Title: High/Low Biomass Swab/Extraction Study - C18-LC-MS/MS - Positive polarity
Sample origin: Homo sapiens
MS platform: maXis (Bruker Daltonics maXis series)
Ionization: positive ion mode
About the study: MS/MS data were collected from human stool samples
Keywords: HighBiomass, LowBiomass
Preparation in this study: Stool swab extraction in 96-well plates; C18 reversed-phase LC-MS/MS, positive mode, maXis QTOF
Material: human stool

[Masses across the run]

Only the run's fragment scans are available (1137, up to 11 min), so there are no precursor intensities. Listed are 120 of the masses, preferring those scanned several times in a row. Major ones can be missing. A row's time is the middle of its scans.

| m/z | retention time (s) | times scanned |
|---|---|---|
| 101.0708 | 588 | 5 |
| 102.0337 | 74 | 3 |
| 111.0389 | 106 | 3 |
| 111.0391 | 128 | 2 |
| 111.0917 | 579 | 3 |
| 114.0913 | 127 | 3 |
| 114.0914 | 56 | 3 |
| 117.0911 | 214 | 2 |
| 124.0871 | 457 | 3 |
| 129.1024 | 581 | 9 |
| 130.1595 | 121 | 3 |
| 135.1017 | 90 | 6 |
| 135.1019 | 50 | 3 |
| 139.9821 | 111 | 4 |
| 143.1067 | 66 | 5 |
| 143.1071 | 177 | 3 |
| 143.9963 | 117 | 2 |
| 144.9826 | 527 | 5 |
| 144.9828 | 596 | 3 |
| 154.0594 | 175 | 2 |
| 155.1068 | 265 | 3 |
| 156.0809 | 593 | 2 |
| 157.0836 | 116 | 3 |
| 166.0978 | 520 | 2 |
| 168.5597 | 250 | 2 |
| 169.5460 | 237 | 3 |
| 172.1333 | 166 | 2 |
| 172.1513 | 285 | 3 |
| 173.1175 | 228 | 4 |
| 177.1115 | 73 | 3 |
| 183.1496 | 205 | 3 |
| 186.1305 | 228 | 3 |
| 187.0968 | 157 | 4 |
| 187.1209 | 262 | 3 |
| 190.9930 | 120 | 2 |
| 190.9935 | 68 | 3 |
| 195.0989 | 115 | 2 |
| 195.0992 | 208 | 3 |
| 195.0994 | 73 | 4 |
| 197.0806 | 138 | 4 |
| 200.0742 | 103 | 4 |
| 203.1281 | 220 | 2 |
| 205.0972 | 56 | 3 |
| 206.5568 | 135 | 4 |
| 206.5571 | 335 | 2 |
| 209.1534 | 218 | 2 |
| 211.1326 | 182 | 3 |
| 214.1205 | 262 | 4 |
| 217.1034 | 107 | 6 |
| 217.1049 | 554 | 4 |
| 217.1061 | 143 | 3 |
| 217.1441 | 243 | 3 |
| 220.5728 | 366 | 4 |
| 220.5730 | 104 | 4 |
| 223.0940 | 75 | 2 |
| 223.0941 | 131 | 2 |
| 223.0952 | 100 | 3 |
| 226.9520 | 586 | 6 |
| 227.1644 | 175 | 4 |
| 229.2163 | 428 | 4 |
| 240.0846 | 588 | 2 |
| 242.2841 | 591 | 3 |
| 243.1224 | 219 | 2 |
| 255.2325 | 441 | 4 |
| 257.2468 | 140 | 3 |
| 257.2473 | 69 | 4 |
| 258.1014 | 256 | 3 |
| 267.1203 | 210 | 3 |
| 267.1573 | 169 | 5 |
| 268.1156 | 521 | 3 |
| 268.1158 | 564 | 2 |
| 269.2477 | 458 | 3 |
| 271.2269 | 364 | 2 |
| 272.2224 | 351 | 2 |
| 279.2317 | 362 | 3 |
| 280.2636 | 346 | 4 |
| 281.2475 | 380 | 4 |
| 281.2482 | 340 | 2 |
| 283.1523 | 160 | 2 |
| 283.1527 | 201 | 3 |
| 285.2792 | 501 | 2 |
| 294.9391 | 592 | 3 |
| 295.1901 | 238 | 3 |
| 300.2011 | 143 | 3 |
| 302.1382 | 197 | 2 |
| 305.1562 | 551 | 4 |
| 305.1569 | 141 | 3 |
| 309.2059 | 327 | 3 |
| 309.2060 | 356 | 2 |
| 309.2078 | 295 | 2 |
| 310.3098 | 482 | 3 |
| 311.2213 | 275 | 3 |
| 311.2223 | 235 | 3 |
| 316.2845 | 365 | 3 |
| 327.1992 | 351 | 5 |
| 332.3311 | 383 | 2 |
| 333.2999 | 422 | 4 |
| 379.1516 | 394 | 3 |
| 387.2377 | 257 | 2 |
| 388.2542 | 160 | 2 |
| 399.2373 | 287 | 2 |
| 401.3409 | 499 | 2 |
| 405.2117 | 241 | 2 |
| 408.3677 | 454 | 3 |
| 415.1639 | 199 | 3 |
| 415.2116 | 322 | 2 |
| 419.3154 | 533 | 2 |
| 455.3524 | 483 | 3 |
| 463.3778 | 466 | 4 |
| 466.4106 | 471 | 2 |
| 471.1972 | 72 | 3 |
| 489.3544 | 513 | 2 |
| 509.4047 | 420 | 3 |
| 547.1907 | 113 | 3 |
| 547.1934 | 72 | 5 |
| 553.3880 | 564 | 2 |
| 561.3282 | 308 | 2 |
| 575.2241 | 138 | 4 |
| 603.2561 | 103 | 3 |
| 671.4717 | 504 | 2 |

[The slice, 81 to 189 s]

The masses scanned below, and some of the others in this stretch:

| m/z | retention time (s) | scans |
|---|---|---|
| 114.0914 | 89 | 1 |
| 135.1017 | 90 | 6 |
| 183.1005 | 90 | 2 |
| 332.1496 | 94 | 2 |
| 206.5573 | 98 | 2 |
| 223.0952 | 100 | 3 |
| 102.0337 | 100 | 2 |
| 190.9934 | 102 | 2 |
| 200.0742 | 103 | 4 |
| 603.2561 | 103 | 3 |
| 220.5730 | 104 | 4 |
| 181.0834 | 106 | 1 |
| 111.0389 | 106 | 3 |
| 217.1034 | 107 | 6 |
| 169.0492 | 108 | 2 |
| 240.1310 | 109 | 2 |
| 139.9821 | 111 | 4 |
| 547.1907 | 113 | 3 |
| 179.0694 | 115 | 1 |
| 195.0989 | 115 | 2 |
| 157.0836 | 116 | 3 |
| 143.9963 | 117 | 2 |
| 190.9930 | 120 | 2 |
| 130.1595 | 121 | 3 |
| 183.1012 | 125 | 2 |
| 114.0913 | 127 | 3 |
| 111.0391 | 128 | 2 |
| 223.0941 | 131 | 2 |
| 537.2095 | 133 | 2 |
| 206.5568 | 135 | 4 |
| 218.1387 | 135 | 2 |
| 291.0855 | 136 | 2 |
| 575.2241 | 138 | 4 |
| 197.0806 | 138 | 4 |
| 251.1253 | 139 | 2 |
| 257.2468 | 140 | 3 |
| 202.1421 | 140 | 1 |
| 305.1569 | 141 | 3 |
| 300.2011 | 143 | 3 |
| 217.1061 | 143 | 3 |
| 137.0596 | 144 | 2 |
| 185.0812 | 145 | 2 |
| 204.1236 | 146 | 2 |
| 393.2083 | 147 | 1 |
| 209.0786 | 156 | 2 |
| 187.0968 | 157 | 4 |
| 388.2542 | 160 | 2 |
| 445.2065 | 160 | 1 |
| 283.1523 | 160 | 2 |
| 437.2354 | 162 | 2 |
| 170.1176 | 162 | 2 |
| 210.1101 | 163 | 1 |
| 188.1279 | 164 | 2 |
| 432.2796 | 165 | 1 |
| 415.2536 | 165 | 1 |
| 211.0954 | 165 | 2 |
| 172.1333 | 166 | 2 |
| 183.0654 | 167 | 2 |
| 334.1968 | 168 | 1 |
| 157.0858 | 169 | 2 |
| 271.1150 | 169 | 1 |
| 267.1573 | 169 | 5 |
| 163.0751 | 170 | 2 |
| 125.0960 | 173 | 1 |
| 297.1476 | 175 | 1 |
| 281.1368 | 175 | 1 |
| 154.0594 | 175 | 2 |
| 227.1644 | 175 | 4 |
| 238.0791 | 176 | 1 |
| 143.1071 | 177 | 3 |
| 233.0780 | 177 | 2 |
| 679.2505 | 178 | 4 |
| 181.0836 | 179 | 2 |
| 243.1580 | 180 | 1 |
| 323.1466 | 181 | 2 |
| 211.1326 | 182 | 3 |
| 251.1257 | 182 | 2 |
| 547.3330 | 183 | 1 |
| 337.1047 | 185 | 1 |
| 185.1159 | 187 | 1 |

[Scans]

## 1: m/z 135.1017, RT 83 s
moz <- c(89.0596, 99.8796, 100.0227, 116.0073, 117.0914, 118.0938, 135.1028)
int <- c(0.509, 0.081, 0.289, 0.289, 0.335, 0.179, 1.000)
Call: Likely formula C6H14O3 ([M+H]+, ion C6H15O3+).
Candidates for C6H14O3 [M+H]+, with the chance of each:
- 2-(2-Ethoxyethoxy)ethanol, CCOCCOCCO (41%)
- none of these (59%)
Fragment ions:
- 89.0596 C4H9O2+ loss of C2H6O
- 117.0914 C6H13O2+ loss of H2O
- 135.1028 C6H15O3+ (precursor)

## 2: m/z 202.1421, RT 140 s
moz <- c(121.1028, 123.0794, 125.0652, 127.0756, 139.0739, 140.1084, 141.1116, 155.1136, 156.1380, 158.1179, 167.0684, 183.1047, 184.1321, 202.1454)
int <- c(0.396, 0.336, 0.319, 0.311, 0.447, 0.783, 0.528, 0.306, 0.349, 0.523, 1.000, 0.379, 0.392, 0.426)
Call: Tentative composition C10H20NO3+. A better scan would help confirm this. Much of the strong signal is not assigned to this ion.

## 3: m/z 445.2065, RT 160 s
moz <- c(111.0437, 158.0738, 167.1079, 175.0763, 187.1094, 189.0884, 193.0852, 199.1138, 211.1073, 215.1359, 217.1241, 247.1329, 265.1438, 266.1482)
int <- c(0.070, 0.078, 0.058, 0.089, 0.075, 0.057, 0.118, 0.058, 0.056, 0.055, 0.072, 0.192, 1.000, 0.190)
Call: Tentatively dihydrophaseic acid 4-O-glucoside, CC(C=CC1(O)C2(C)COC1(C)CC(OC1OC(CO)C(O)C(O)C1O)C2)=CC(=O)O or a related isomer (C21H32O10, [M+H]+). Class: Prenol lipids.
Fragment ions:
- 111.0437 C6H7O2+
- 167.1079 C10H15O2+
- 175.0763 C11H11O2+
- 193.0852 C11H13O3+
- 199.1138 C14H15O+
- 217.1241 C14H17O2+
- 247.1329 C15H19O3+ loss of C6H14O7
- 265.1438 C15H21O4+ loss of C6H12O6

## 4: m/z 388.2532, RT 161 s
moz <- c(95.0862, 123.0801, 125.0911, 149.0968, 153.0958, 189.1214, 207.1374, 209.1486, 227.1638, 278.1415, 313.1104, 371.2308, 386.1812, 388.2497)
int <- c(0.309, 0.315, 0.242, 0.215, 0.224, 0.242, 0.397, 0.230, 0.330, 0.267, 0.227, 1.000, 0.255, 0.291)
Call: Tentative composition C16H38NO9+. A better scan would help confirm this. Much of the strong signal is not assigned to this ion.

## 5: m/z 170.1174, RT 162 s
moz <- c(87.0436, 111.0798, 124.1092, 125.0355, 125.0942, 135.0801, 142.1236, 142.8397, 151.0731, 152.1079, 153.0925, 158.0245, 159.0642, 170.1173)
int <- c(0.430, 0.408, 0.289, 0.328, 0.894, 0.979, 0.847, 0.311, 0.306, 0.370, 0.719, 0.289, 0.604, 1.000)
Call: Likely formula C9H15NO2 ([M+H]+, ion C9H16NO2+). Much of the strong signal is not assigned to this ion.

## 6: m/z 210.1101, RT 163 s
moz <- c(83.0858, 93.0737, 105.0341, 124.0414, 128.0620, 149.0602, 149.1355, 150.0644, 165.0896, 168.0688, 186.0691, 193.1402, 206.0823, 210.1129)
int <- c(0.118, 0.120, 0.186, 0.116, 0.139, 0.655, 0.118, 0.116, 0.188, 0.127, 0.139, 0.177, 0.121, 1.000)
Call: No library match. No confident formula. Neutral losses: CH3NO to 165.0896. Small ions: 83.0858 C6H11+.

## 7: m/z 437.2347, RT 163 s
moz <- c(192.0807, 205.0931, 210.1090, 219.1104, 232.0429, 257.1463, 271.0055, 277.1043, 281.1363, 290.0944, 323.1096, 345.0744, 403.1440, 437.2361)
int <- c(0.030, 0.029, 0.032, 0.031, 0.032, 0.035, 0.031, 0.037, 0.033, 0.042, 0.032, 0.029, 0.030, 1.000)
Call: Tentative composition C18H38NaO10+. This ion alone may not settle the call.

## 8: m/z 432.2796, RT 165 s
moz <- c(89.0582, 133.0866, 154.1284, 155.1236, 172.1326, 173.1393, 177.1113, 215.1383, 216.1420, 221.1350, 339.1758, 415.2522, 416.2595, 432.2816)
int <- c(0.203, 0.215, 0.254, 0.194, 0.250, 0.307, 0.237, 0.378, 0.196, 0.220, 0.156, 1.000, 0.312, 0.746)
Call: The ion is C18H42NO10+. A better scan would help confirm this.

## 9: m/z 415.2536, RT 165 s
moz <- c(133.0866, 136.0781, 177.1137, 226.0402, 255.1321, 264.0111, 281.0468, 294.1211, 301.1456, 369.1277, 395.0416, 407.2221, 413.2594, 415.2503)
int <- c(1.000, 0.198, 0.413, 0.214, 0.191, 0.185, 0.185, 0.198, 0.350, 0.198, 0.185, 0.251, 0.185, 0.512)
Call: Tentative composition C18H39O10+. A better scan would help confirm this. Much of the strong signal is not assigned to this ion.

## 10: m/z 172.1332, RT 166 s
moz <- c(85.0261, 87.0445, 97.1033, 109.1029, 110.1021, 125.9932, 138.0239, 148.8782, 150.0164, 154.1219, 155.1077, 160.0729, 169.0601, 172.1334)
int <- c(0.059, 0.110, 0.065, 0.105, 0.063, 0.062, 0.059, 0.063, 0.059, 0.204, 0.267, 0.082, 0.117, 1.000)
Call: Likely formula C9H17NO2 ([M+H]+, ion C9H18NO2+).

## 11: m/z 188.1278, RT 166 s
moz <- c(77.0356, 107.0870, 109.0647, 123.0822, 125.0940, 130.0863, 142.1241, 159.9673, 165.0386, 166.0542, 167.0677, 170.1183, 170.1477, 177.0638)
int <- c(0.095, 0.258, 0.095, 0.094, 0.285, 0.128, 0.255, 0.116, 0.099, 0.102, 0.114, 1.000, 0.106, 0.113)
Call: Tentatively 8-amino-7-oxononanoic acid, CC(N)C(=O)CCCCCC(=O)O (C9H17NO3, [M+H]+).
Candidates for C9H17NO3 [M+H]+, with the chance of each:
- 8-amino-7-oxononanoic acid, CC(N)C(=O)CCCCCC(=O)O (51%)
- 9-amino-9-oxononanoic acid, NC(=O)CCCCCCCC(=O)O (4%)
- none of these (45%)
Fragment ions:
- 107.0870 C8H11+
- 109.0647 C7H9O+
- 130.0863 C6H12NO2+ loss of C3H6O
- 142.1241 C8H16NO+ loss of CH2O2
- 170.1183 C9H16NO2+ loss of H2O

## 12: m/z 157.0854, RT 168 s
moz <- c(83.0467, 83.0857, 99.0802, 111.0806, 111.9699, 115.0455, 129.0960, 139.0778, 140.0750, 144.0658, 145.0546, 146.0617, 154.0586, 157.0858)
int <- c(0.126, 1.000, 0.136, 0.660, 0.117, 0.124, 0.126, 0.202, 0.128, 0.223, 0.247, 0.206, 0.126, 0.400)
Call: Tentative composition C8H13O3+.

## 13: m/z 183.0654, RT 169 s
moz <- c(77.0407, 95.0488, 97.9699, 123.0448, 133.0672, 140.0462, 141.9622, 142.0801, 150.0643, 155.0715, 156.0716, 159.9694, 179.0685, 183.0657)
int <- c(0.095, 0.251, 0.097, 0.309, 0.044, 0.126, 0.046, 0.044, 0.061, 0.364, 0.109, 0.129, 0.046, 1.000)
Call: Likely formula C9H10O4 ([M+H]+, ion C9H11O4+).

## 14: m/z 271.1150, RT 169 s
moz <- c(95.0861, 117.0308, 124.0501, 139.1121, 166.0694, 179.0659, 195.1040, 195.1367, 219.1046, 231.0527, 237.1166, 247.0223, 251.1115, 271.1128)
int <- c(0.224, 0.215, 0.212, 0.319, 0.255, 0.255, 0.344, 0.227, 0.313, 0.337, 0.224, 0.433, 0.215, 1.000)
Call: The ion is C11H20NaO6+. This ion alone may not settle the call. Much of the strong signal is not assigned to this ion.

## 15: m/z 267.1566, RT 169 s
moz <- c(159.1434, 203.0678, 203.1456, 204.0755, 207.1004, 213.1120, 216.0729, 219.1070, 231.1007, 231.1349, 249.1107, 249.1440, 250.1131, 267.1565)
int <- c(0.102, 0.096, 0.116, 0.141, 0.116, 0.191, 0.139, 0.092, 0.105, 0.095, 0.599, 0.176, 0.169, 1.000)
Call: Tentative composition C13H24NaO4+. This ion alone may not settle the call.

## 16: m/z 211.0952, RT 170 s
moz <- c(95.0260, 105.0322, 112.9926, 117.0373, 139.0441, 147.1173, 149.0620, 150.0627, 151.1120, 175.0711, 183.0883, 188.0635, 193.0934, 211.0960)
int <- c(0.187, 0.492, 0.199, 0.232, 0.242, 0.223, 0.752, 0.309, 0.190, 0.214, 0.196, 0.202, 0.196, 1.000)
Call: Tentative composition C11H15O4+. A better scan would help confirm this. Much of the strong signal is not assigned to this ion.

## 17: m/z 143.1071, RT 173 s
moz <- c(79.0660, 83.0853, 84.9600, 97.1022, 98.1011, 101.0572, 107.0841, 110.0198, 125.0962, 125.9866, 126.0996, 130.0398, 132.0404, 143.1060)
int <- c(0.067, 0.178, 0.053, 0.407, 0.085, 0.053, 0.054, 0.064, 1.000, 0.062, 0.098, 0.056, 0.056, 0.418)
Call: The ion is C8H15O2+. A better scan would help confirm this.
Fragment ions:
- 83.0853 C6H11+ loss of C2H4O2
- 97.1022 C7H13+ loss of CH2O2
- 125.0962 C8H13O+ loss of H2O
- 143.1060 C8H15O2+ (precursor)

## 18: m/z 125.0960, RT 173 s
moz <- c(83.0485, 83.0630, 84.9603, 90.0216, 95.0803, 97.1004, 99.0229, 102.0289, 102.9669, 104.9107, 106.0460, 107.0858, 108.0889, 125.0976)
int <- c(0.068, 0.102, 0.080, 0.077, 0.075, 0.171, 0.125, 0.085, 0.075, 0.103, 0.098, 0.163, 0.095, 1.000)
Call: Tentative composition C8H13O+.

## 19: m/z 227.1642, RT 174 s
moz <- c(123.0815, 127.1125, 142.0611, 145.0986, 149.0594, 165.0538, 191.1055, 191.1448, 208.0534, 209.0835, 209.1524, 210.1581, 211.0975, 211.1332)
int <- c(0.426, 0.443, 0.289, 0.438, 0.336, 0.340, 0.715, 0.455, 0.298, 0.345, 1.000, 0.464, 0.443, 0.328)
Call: Tentative composition C13H23O3+. Much of the strong signal is not assigned to this ion.

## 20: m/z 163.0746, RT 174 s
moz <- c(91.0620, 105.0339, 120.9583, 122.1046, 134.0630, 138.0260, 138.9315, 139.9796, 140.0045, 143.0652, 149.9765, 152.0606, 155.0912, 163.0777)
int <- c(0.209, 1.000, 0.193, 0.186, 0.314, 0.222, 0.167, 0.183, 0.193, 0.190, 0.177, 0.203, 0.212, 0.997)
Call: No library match. No confident formula.

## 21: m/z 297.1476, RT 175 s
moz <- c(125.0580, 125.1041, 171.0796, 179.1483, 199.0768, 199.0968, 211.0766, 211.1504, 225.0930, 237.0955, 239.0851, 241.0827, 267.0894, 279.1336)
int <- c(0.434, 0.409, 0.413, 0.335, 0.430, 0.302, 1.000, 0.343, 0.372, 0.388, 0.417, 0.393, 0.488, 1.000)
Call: Tentative composition C19H21O3+. A better scan would help confirm this. Much of the strong signal is not assigned to this ion.

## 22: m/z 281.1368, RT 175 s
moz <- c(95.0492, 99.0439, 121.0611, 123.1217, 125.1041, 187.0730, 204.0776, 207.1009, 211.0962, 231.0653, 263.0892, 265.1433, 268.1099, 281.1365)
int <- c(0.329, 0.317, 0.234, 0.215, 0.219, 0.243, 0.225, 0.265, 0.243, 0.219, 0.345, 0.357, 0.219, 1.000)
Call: Tentative composition C15H21O5+. A better scan would help confirm this. Much of the strong signal is not assigned to this ion.

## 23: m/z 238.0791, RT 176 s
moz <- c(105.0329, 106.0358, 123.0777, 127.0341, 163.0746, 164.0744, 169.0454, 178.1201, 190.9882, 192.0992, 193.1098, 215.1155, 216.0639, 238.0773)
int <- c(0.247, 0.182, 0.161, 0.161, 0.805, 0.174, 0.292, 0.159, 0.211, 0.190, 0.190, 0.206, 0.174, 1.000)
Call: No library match. Tentative formulas, best first: C8H11F3N3O2+, score 0.20. Neutral losses: C5H8O4 to 106.0358.

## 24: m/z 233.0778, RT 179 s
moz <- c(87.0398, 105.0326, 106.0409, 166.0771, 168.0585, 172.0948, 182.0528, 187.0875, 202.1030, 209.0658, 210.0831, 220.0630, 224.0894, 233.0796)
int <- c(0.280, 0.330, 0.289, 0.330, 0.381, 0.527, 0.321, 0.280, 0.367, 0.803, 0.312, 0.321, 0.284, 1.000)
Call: Tentative composition C11H14NaO4+. This ion alone may not settle the call. Much of the strong signal is not assigned to this ion.

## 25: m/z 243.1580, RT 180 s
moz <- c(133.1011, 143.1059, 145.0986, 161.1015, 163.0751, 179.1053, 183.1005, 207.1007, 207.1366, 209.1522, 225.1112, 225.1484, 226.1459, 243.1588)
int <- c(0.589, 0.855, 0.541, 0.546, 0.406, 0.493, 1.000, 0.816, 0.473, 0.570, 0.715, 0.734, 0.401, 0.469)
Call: Tentative composition C13H23O4+. A better scan would help confirm this. Much of the strong signal is not assigned to this ion.

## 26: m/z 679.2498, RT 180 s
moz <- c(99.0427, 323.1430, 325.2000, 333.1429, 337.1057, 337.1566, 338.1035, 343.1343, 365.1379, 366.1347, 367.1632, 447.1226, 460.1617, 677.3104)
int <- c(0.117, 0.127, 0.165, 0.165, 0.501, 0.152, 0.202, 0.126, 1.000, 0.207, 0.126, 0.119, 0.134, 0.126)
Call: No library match. No confident formula.

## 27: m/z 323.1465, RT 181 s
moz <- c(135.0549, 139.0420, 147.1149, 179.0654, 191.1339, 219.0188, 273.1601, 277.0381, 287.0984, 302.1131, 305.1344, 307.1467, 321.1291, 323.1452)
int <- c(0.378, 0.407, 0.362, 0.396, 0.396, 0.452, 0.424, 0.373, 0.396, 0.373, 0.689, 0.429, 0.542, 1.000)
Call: Tentative composition C15H24NaO6+. The call may need more than this one scan. Much of the strong signal is not assigned to this ion.

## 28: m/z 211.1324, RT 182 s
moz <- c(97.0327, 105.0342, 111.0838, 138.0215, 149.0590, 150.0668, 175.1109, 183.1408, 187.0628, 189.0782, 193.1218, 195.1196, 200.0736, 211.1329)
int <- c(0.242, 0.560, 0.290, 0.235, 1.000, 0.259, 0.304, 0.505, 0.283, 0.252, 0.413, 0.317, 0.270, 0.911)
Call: Tentative composition C12H19O3+. Much of the strong signal is not assigned to this ion.

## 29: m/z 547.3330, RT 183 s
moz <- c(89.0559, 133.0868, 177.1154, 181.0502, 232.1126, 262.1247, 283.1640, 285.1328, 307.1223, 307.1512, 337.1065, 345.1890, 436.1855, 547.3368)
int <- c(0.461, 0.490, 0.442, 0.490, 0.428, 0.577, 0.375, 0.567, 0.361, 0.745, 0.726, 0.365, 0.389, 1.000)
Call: Tentative composition C24H51O13+. A better scan would help confirm this. Much of the strong signal is not assigned to this ion.

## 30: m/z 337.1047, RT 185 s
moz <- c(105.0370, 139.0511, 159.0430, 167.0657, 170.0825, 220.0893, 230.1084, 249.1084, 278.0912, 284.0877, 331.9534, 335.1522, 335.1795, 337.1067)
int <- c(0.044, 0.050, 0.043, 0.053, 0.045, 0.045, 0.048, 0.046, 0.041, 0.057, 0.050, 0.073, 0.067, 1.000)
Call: Tentative composition C18H18NaO5+. This ion alone may not settle the call.

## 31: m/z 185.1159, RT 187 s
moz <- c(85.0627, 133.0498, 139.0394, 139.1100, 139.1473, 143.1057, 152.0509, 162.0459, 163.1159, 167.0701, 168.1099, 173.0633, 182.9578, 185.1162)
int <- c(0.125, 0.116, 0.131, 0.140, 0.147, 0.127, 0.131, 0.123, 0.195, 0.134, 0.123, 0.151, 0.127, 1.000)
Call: Tentative composition C10H17O3+. A better scan would help confirm this. Much of the strong signal is not assigned to this ion.

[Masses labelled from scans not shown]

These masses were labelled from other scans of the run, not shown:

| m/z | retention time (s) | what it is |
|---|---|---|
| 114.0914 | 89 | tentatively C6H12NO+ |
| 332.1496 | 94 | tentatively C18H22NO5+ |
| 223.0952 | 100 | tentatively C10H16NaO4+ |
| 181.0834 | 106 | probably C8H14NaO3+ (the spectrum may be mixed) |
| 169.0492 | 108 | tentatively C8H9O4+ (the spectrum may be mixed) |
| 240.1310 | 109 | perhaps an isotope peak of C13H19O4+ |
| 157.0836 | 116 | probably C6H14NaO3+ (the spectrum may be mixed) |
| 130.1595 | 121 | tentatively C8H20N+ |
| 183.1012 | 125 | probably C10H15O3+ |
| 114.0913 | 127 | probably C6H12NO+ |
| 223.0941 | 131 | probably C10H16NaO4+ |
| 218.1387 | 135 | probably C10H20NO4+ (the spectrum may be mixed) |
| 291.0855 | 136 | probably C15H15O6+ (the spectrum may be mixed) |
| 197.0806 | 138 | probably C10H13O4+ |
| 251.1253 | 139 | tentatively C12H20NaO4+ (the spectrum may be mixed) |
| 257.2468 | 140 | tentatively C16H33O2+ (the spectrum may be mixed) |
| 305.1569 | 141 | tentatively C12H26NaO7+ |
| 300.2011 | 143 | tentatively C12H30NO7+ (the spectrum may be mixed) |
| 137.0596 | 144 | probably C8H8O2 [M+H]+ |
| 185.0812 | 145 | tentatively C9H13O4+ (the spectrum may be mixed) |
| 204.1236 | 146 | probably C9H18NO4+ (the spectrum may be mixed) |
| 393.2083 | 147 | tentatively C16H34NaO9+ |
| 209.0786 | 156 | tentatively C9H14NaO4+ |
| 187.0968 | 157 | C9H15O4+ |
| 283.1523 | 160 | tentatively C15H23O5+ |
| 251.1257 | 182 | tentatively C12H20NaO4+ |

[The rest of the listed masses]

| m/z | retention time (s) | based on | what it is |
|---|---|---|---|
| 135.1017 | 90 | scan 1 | probably C6H14O3 [M+H]+ |
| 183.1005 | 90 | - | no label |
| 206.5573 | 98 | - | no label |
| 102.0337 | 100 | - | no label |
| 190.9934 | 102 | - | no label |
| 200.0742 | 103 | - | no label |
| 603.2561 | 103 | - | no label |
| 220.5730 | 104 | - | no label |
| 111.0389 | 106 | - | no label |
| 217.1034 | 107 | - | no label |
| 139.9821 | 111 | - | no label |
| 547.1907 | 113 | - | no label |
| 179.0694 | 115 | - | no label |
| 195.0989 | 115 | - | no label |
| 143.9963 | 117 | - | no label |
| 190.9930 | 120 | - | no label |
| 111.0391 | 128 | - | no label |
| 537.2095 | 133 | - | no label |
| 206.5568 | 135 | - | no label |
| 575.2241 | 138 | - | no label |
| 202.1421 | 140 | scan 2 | tentatively C10H20NO3+ (the spectrum may be mixed) |
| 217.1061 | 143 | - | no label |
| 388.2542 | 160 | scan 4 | tentatively C16H38NO9+ (the spectrum may be mixed) |
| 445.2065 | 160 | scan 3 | tentatively dihydrophaseic acid 4-O-glucoside or an isomer, C21H32O10 [M+H]+ |
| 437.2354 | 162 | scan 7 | tentatively C18H38NaO10+ |
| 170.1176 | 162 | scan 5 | probably C9H15NO2 [M+H]+ (the spectrum may be mixed) |
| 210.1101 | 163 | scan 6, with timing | probably [M+Na]+ of the molecule that gives 188.1279 (tentatively 8-amino-7-oxononanoic acid) |
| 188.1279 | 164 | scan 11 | tentatively 8-amino-7-oxononanoic acid, C9H17NO3 [M+H]+ |
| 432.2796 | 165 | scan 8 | probably C18H42NO10+ |
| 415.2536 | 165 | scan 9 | tentatively C18H39O10+ (the spectrum may be mixed) |
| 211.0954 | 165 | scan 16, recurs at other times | tentatively C11H15O4+ (the spectrum may be mixed) (perhaps background, or a peak's tail) |
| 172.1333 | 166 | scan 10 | probably C9H17NO2 [M+H]+ |
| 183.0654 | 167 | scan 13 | probably C9H10O4 [M+H]+ |
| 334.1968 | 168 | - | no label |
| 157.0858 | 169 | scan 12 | tentatively C8H13O3+ |
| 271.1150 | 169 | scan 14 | probably C11H20NaO6+ (the spectrum may be mixed) |
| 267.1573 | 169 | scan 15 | tentatively C13H24NaO4+ |
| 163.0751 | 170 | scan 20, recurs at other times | no label (perhaps background, or a peak's tail) |
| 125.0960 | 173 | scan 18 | tentatively C8H13O+ |
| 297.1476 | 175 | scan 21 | tentatively C19H21O3+ (the spectrum may be mixed) |
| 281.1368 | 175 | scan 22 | tentatively C15H21O5+ (the spectrum may be mixed) |
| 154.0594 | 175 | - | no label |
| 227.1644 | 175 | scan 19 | tentatively C13H23O3+ (the spectrum may be mixed) |
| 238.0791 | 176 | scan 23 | no label |
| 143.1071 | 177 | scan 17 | probably C8H15O2+ |
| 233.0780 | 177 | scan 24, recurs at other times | tentatively C11H14NaO4+ (the spectrum may be mixed) (perhaps background, or a peak's tail) |
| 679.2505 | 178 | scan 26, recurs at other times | no label (perhaps background, or a peak's tail) |
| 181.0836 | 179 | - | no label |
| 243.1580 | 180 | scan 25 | tentatively C13H23O4+ (the spectrum may be mixed) |
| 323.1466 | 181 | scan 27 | tentatively C15H24NaO6+ (the spectrum may be mixed) |
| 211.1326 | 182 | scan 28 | tentatively C12H19O3+ (the spectrum may be mixed) |
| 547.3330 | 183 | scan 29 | tentatively C24H51O13+ (the spectrum may be mixed) |
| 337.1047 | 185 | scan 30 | tentatively C18H18NaO5+ |
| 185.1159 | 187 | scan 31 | tentatively C10H17O3+ (the spectrum may be mixed) |

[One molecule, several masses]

- At 164 s, 2 masses probably come from one molecule, tentatively 8-amino-7-oxononanoic acid (C9H17NO3): 188.1279 [M+H]+ and 210.1101 [M+Na]+.